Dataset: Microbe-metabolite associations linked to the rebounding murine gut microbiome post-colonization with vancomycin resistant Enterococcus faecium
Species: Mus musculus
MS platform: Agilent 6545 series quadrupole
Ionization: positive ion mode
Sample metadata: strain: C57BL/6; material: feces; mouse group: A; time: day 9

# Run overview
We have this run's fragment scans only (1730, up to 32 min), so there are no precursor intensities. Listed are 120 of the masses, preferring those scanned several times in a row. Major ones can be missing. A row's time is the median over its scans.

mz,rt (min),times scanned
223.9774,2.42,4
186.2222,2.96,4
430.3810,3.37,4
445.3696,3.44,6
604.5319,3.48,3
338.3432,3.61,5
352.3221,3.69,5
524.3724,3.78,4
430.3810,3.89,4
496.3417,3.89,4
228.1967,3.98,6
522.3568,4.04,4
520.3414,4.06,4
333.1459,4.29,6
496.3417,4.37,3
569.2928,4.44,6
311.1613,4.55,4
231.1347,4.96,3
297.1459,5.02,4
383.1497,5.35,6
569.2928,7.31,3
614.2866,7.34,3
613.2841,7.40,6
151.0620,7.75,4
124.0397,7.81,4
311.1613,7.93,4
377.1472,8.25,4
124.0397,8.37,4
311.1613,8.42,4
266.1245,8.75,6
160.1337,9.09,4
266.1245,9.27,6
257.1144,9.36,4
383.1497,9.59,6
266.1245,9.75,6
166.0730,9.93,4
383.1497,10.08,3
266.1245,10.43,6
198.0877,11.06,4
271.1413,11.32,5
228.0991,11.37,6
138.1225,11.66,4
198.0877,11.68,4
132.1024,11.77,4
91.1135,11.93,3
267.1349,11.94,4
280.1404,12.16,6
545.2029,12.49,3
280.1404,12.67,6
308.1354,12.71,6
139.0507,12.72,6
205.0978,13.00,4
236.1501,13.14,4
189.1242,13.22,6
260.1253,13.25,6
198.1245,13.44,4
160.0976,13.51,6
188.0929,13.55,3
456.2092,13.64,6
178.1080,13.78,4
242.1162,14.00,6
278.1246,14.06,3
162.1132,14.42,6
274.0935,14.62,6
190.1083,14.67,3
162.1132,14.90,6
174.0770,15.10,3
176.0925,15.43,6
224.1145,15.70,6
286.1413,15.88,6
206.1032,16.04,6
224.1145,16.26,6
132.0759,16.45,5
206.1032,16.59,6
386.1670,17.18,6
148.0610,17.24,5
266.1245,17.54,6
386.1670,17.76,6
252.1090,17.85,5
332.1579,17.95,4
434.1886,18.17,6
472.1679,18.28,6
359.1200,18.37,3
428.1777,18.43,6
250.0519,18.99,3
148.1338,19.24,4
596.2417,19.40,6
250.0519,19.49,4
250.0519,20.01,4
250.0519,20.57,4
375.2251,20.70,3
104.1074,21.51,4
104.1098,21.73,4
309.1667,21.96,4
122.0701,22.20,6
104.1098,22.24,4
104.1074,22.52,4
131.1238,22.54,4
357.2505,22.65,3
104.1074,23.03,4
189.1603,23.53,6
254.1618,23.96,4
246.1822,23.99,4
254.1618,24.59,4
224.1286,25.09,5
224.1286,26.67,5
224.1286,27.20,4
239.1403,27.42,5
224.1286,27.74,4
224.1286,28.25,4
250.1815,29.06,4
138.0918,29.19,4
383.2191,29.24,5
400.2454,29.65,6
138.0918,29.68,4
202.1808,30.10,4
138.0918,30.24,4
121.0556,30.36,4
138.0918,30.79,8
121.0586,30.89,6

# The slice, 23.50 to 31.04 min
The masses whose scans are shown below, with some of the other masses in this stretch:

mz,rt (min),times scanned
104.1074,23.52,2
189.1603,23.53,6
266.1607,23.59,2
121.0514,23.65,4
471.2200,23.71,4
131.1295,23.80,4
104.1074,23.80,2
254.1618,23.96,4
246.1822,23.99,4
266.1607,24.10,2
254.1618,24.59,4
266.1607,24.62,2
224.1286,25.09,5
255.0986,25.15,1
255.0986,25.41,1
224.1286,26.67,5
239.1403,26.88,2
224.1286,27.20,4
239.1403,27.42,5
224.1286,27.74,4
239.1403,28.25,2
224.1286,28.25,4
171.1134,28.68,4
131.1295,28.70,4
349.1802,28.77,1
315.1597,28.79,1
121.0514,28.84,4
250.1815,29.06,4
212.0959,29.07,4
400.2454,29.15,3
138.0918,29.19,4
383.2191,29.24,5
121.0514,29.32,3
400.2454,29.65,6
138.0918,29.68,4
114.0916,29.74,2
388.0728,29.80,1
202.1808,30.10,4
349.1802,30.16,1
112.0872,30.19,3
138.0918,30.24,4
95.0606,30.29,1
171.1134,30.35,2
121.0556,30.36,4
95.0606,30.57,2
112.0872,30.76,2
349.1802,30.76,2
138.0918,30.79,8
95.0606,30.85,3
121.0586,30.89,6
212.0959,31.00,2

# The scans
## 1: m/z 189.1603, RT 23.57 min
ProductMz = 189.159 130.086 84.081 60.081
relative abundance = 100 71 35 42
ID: Fragment formulas: 130.086 C6H12NO2+, 84.081 C5H10N+, 60.081 C3H10N+. Ion formula C9H21N2O2+; adduct and structure open. Likely class: Carboxylic acids and derivatives.

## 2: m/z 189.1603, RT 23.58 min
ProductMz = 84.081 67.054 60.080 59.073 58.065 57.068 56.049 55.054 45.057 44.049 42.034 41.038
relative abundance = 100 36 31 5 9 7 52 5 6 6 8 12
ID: Assigned product ions: 84.081 C5H10N+, 56.049 C3H6N+. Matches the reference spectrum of Nepsilon,nepsilon,nepsilon-trimethyllysine. Formula C9H20N2O2, ion [M+H]+, structure C[N+](C)(C)CCCCC(N)C(=O)[O-]. Compound class: Organic acids and derivatives > Carboxylic acids and derivatives.

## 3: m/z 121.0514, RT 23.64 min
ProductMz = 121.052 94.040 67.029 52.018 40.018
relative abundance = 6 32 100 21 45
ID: The precursor loses CHN (hydrogen cyanide) to 94.040. Level 2: Purine | C5H4N4 | [M+H]+ | c1ncc2nc[nH]c2n1. Belongs to Organoheterocyclic compounds > Imidazopyrimidines.

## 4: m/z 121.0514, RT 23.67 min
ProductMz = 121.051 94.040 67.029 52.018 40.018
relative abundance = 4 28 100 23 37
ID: Fragment formulas: 94.040 C4H4N3+, 67.029 C3H3N2+, 52.018 C3H2N+, 40.018 C2H2N+. Level 2: Purine | C5H4N4 | [M+H]+ | c1ncc2nc[nH]c2n1. Compound class: Organoheterocyclic compounds / Imidazopyrimidines.

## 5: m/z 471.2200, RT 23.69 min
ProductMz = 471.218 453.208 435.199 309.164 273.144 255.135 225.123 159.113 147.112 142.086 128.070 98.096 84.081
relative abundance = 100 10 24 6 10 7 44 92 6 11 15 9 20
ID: Fragment formulas: 225.123 C11H17N2O3+, 159.113 C7H15N2O2+, 84.081 C5H10N+. Ion C18H35N2O12+, likely [M+H]+ of C18H34N2O12; structure open.
Possible structures for C18H34N2O12 [M+H]+ (probability): NC(CCCCNCC(=O)C(O)C(OC1OC(CO)C(O)C(O)C1O)C(O)CO)C(=O)O, p=0.10; NC(CCCCNCC1(O)OCC(O)C(OC2OC(CO)C(O)C(O)C2O)C1O)C(=O)O, p=0.09; NCCCCC(NCC1(O)OCC(O)C(OC2OC(CO)C(O)C(O)C2O)C1O)C(=O)O, p=0.05; NC(CCCCNCC1(O)OC(CO)C(OC2OC(CO)C(O)C(O)C2O)C1O)C(=O)O (in silico), p=0.03; something else, p=0.73

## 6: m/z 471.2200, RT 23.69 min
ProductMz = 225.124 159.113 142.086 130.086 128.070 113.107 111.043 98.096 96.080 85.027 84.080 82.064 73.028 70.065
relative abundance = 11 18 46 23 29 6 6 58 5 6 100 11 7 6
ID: Fragment formulas: 159.113 C7H15N2O2+, 142.086 C7H12NO2+, 130.086 C6H12NO2+, 128.070 C6H10NO2+, 98.096 C6H12N+, 84.080 C5H10N+. Ion formula C18H35N2O12+; adduct and structure open.

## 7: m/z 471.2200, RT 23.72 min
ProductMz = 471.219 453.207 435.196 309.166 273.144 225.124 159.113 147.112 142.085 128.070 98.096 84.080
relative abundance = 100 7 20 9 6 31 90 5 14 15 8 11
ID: Fragments: 225.124 C11H17N2O3+, 159.113 C7H15N2O2+. Ion C18H35N2O12+, likely [M+H]+ of C18H34N2O12; structure open.
Possible structures for C18H34N2O12 [M+H]+ (probability): NC(CCCCNCC(=O)C(O)C(OC1OC(CO)C(O)C(O)C1O)C(O)CO)C(=O)O, p=0.10; NC(CCCCNCC1(O)OCC(O)C(OC2OC(CO)C(O)C(O)C2O)C1O)C(=O)O, p=0.09; NCCCCC(NCC1(O)OCC(O)C(OC2OC(CO)C(O)C(O)C2O)C1O)C(=O)O, p=0.05; NC(CCCCNCC1(O)OC(CO)C(OC2OC(CO)C(O)C(O)C2O)C1O)C(=O)O (in silico), p=0.03; something else, p=0.73

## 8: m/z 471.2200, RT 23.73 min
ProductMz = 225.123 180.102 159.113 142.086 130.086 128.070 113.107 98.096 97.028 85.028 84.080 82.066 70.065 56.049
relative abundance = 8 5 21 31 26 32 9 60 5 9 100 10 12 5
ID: Fragments: 142.086 C7H12NO2+, 128.070 C6H10NO2+, 98.096 C6H12N+, 84.080 C5H10N+. Ion formula C18H35N2O12+; adduct and structure open.

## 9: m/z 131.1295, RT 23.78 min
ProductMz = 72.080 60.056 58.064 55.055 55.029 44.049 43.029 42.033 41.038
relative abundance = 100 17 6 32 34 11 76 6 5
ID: Level 2: Agmatine | C5H14N4 | [M+H]+ | N=C(N)NCCCCN. Compound class: Organic nitrogen compounds > Organonitrogen compounds.

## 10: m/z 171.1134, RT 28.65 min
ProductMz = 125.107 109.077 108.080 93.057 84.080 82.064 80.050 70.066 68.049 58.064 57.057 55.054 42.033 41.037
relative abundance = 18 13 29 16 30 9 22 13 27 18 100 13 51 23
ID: Fragment formulas: 84.080 C5H10N+, 42.033 C2H4N+. Ion C8H15N2O2+, likely [M+H]+ of C8H14N2O2; structure open.

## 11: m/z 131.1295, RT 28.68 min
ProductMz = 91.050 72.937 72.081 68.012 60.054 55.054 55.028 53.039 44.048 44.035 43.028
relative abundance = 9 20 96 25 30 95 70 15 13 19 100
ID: Peaks explained: 72.081 C4H10N+, 55.028 C2H3N2+. Neutral formula C5H14N4 ([M+H]+); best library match Agmatine, SMILES NC(=N)NCCCCN. Compound class: Organic nitrogen compounds > Organonitrogen compounds.

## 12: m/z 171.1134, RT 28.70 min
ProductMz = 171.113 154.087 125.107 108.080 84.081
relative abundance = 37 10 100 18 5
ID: Assigned product ions: 154.087 C8H12NO2+, 125.107 C7H13N2+, 108.080 C7H10N+, 84.081 C5H10N+. Ion C8H15N2O2+, likely [M+H]+ of C8H14N2O2; structure open. Likely class: Carboxylic acids and derivatives.

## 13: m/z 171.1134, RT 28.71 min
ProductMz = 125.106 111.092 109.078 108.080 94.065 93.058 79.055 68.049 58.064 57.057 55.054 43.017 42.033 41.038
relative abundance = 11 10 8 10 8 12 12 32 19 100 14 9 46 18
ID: Assigned ions: 68.049 C4H6N+, 42.033 C2H4N+. Ion formula C8H15N2O2+; adduct and structure open.

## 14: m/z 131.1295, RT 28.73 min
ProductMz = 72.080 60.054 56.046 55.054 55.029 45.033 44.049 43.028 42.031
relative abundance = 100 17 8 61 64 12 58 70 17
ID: [M+H]+ of Agmatine (C5H14N4); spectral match. N=C(N)NCCCCN. Compound class: Organic nitrogen compounds > Organonitrogen compounds.

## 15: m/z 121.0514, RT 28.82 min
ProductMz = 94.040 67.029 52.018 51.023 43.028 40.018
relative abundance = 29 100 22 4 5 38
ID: Fragment formulas: 94.040 C4H4N3+, 67.029 C3H3N2+, 40.018 C2H2N+. Purine, C5H4N4, [M+H]+, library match (level 2). SMILES c1ncc2nc[nH]c2n1. Compound class: Imidazopyrimidines.

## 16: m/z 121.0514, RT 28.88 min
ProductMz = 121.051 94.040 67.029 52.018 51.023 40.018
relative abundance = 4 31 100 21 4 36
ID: Purine, C5H4N4, [M+H]+, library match (level 2). SMILES c1ncc2nc[nH]c2n1. Belongs to Organoheterocyclic compounds / Imidazopyrimidines.

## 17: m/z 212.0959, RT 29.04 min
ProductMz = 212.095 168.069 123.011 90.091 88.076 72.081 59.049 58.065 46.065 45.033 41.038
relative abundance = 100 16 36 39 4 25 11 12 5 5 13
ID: Peaks explained: 168.069 C5H14NO3S+, 123.011 C3H7O3S+, 90.091 C4H12NO+, 72.081 C4H10N+, 58.065 C3H8N+, 41.038 C3H5+. Ion formula C7H18NO4S+; adduct and structure open. Likely class: Organic sulfonic acids and derivatives.

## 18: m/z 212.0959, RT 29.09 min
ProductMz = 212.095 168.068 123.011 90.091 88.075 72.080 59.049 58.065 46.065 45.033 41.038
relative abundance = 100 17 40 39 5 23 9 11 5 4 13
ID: Fragments: 123.011 C3H7O3S+, 90.091 C4H12NO+. Ion formula C7H18NO4S+; adduct and structure open. Likely class: Organic sulfonic acids and derivatives.

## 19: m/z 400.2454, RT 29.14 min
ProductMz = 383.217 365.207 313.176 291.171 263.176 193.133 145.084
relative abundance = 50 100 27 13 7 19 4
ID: Fragment formulas: 383.217 C19H31N2O6+, 365.207 C19H29N2O5+, 313.176 C15H25N2O5+. Ion C19H34N3O6+, likely [M+NH4]+ of C19H30N2O6; structure open.

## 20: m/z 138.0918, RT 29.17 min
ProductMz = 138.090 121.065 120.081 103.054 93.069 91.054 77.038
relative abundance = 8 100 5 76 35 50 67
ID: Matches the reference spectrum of Tyramine. Formula C8H11NO, ion [M+H]+, structure c1(CCN)ccc(O)cc1. (Benzene and substituted derivatives)

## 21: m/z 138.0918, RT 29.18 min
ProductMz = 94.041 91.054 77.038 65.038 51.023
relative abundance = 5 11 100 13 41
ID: Fragments: 77.038 C6H5+, 65.038 C5H5+, 51.023 C4H3+. Ion formula C8H12NO+; adduct and structure open. Likely class: Benzene and substituted derivatives.

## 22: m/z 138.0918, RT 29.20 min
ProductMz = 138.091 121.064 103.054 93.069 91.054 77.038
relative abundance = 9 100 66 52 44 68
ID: The precursor loses H3N (ammonia) to 121.064. Marker ions: 91.054 benzyl/tropylium, 77.038 phenyl. Level 2: Tyramine | C8H11NO | [M+H]+ | NCCc1ccc(O)cc1. Class: Benzenoids / Benzene and substituted derivatives.

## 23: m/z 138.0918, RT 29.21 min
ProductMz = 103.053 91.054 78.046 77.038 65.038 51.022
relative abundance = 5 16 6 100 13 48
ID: Ion formula C8H12NO+; adduct and structure open. Likely class: Benzene and substituted derivatives.

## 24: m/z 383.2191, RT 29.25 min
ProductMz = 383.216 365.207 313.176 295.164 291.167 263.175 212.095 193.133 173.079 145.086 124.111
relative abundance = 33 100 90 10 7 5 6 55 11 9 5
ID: Peaks explained: 365.207 C19H29N2O5+, 313.176 C15H25N2O5+. Ion C19H31N2O6+, likely [M+H]+ of C19H30N2O6; structure open. Likely class: Carboxylic acids and derivatives.

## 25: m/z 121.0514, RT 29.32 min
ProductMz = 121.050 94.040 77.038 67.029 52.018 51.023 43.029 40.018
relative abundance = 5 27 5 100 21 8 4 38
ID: Losses: CHN (hydrogen cyanide) to 94.040. Level 2: Purine | C5H4N4 | [M+H]+ | c1ncc2nc[nH]c2n1. Belongs to Organoheterocyclic compounds / Imidazopyrimidines.

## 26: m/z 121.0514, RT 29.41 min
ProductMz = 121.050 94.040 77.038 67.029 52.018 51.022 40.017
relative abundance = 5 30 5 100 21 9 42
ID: Peaks explained: 94.040 C4H4N3+, 67.029 C3H3N2+, 52.018 C3H2N+, 40.017 C2H2N+. [M+H]+ of Purine (C5H4N4); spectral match. c1ncc2nc[nH]c2n1. Class: Imidazopyrimidines.

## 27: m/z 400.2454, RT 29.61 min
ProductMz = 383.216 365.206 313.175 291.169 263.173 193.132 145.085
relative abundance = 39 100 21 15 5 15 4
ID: Assigned ions: 383.216 C19H31N2O6+, 365.206 C19H29N2O5+. Ion C19H34N3O6+, likely [M+NH4]+ of C19H30N2O6; structure open.

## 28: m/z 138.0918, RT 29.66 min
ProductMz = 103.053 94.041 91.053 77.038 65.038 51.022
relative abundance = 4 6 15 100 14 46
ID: Peaks explained: 77.038 C6H5+, 51.022 C4H3+. Ion formula C8H12NO+; adduct and structure open. Likely class: Benzene and substituted derivatives.

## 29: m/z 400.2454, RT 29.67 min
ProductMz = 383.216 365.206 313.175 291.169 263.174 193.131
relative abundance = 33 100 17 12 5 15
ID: Peaks explained: 383.216 C19H31N2O6+, 365.206 C19H29N2O5+, 313.175 C15H25N2O5+. Ion C19H34N3O6+, likely [M+NH4]+ of C19H30N2O6; structure open.

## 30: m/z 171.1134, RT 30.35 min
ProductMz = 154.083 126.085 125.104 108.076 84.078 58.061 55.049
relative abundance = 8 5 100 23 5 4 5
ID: Ion formula C8H15N2O2+; adduct and structure open. A better scan would help confirm this. Much of the strong signal is not assigned to this ion.

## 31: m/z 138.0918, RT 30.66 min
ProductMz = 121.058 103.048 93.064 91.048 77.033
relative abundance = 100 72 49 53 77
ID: Ion formula C8H12NO+; adduct and structure open. A better scan would help confirm this. Much of the strong signal is not assigned to this ion.

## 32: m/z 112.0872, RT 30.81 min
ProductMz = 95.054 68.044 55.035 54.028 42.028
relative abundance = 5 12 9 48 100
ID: Ion C5H10N3+, likely [M+H]+ of C5H9N3; structure open. Much of the strong signal is not assigned to this ion.

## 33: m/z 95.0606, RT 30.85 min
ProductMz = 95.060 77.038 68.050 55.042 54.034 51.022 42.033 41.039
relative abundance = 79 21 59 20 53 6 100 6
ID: Fragment formulas: 68.050 C4H6N+, 54.034 C3H4N+, 51.022 C4H3+, 42.033 C2H4N+, 41.039 C3H5+. Ion formula C5H7N2+; adduct and structure open.

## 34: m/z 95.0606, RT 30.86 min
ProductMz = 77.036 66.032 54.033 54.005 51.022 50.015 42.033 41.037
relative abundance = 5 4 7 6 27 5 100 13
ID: Assigned ions: 54.033 C3H4N+, 51.022 C4H3+, 42.033 C2H4N+. Ion C5H7N2+, likely [M+H]+ of C5H6N2; structure open.
Possible structures for C5H6N2 [M+H]+ (probability): 2-methylpyrazine, Cc1cnccn1, p=0.18; Glutaronitrile, N#CCCCC#N, p=0.08; 2-methylpyrimidine, Cc1ncccn1, p=0.05; something else, p=0.69

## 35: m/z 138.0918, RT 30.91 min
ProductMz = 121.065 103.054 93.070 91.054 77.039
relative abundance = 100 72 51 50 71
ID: Fragment formulas: 121.065 C8H9O+, 103.054 C8H7+, 93.070 C7H9+, 77.039 C6H5+. Tyramine, C8H11NO, [M+H]+, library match (level 2). SMILES NCCc1ccc(O)cc1. (Benzenoids > Benzene and substituted derivatives)

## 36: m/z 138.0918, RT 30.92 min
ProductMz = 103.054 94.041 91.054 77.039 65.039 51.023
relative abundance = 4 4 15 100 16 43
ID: Peaks explained: 77.039 C6H5+, 65.039 C5H5+, 51.023 C4H3+. Ion formula C8H12NO+; adduct and structure open. Likely class: Benzene and substituted derivatives.

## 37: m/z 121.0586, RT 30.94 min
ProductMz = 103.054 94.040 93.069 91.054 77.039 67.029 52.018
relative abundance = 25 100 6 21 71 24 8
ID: Unknown.

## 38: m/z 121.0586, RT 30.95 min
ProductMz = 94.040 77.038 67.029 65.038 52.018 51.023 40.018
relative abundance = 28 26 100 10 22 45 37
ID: Not annotated.

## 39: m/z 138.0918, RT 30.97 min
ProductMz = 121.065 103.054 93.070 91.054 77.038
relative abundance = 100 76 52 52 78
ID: The precursor loses H3N (ammonia) to 121.065. Marker ions: 77.038 phenyl. [M+H]+ of Tyramine (C8H11NO); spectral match. c1(CCN)ccc(O)cc1. Class: Benzenoids > Benzene and substituted derivatives.

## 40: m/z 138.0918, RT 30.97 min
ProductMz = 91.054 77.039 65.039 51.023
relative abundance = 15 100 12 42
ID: Fragment formulas: 91.054 C7H7+, 77.039 C6H5+, 65.039 C5H5+, 51.023 C4H3+. Ion formula C8H12NO+; adduct and structure open. Likely class: Benzene and substituted derivatives.

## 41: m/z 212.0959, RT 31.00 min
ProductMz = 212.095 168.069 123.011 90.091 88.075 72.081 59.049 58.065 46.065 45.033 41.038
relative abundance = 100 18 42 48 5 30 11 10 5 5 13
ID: Peaks explained: 123.011 C3H7O3S+, 90.091 C4H12NO+. Ion formula C7H18NO4S+; adduct and structure open. Likely class: Organic sulfonic acids and derivatives.

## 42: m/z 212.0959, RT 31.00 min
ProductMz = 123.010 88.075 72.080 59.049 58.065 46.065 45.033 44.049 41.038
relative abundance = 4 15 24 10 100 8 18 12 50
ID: [M]+ of C7H18NO4S, probably C[N+](C)(CCO)CCCS(=O)(=O)[O-]. Likely class: Organic sulfonic acids and derivatives.
Possible structures for C7H17NO4S [M]+ (probability): C[N+](C)(CCO)CCCS(=O)(=O)[O-], p=0.81; something else, p=0.19

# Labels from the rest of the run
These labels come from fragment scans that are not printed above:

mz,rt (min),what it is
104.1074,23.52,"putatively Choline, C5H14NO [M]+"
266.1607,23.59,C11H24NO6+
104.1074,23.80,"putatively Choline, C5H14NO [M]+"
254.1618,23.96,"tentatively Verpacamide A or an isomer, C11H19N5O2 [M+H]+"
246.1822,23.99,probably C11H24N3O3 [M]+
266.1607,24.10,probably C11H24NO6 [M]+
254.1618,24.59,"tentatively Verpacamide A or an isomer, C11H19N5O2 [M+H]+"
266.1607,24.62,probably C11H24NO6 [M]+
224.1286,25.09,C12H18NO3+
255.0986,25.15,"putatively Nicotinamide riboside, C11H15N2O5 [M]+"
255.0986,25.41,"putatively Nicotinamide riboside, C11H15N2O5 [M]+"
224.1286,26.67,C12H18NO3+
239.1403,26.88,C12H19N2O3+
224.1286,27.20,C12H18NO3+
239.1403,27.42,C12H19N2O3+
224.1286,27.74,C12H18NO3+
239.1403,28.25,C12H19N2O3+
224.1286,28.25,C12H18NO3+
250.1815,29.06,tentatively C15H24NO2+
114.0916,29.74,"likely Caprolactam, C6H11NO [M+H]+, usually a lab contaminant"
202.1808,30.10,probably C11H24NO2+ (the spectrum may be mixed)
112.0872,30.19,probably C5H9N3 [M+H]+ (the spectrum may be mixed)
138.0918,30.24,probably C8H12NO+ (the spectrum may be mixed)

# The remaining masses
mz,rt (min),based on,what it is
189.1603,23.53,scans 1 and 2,"putatively Nepsilon,nepsilon,nepsilon-trimethyllysine, C9H20N2O2 [M+H]+"
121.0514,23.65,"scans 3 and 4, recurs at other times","putatively Purine, C5H4N4 [M+H]+ (perhaps background, or a peak's tail)"
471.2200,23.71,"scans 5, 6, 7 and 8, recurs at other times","probably C18H34N2O12 [M+H]+ (perhaps background, or a peak's tail)"
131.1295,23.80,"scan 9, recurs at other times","putatively Agmatine, C5H14N4 [M+H]+ (perhaps background, or a peak's tail)"
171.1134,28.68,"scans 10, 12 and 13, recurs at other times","probably C8H14N2O2 [M+H]+ (perhaps background, or a peak's tail)"
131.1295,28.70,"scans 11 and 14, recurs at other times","putatively Agmatine, C5H14N4 [M+H]+ (perhaps background, or a peak's tail)"
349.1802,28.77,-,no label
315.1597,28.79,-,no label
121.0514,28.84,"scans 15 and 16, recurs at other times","putatively Purine, C5H4N4 [M+H]+ (perhaps background, or a peak's tail)"
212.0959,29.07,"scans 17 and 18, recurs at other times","C7H18NO4S+ (perhaps background, or a peak's tail)"
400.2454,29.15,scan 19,probably C19H30N2O6 [M+NH4]+
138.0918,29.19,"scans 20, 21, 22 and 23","putatively Tyramine, C8H11NO [M+H]+"
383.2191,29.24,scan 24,probably C19H30N2O6 [M+H]+
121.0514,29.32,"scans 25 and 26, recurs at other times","putatively Purine, C5H4N4 [M+H]+ (perhaps background, or a peak's tail)"
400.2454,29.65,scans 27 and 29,probably C19H30N2O6 [M+NH4]+
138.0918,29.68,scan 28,C8H12NO+
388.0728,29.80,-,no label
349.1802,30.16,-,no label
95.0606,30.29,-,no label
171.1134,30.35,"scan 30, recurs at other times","probably C8H15N2O2+ (the spectrum may be mixed) (perhaps background, or a peak's tail)"
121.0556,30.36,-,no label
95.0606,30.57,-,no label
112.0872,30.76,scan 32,probably C5H9N3 [M+H]+ (the spectrum may be mixed)
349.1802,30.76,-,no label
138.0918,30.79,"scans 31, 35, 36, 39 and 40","putatively Tyramine, C8H11NO [M+H]+"
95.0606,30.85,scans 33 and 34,probably C5H6N2 [M+H]+
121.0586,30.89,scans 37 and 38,no label
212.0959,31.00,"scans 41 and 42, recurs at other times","likely C[N+](C)(CCO)CCCS(=O)(=O)[O-], C7H18NO4S [M]+, usually a lab contaminant (perhaps background, or a peak's tail)"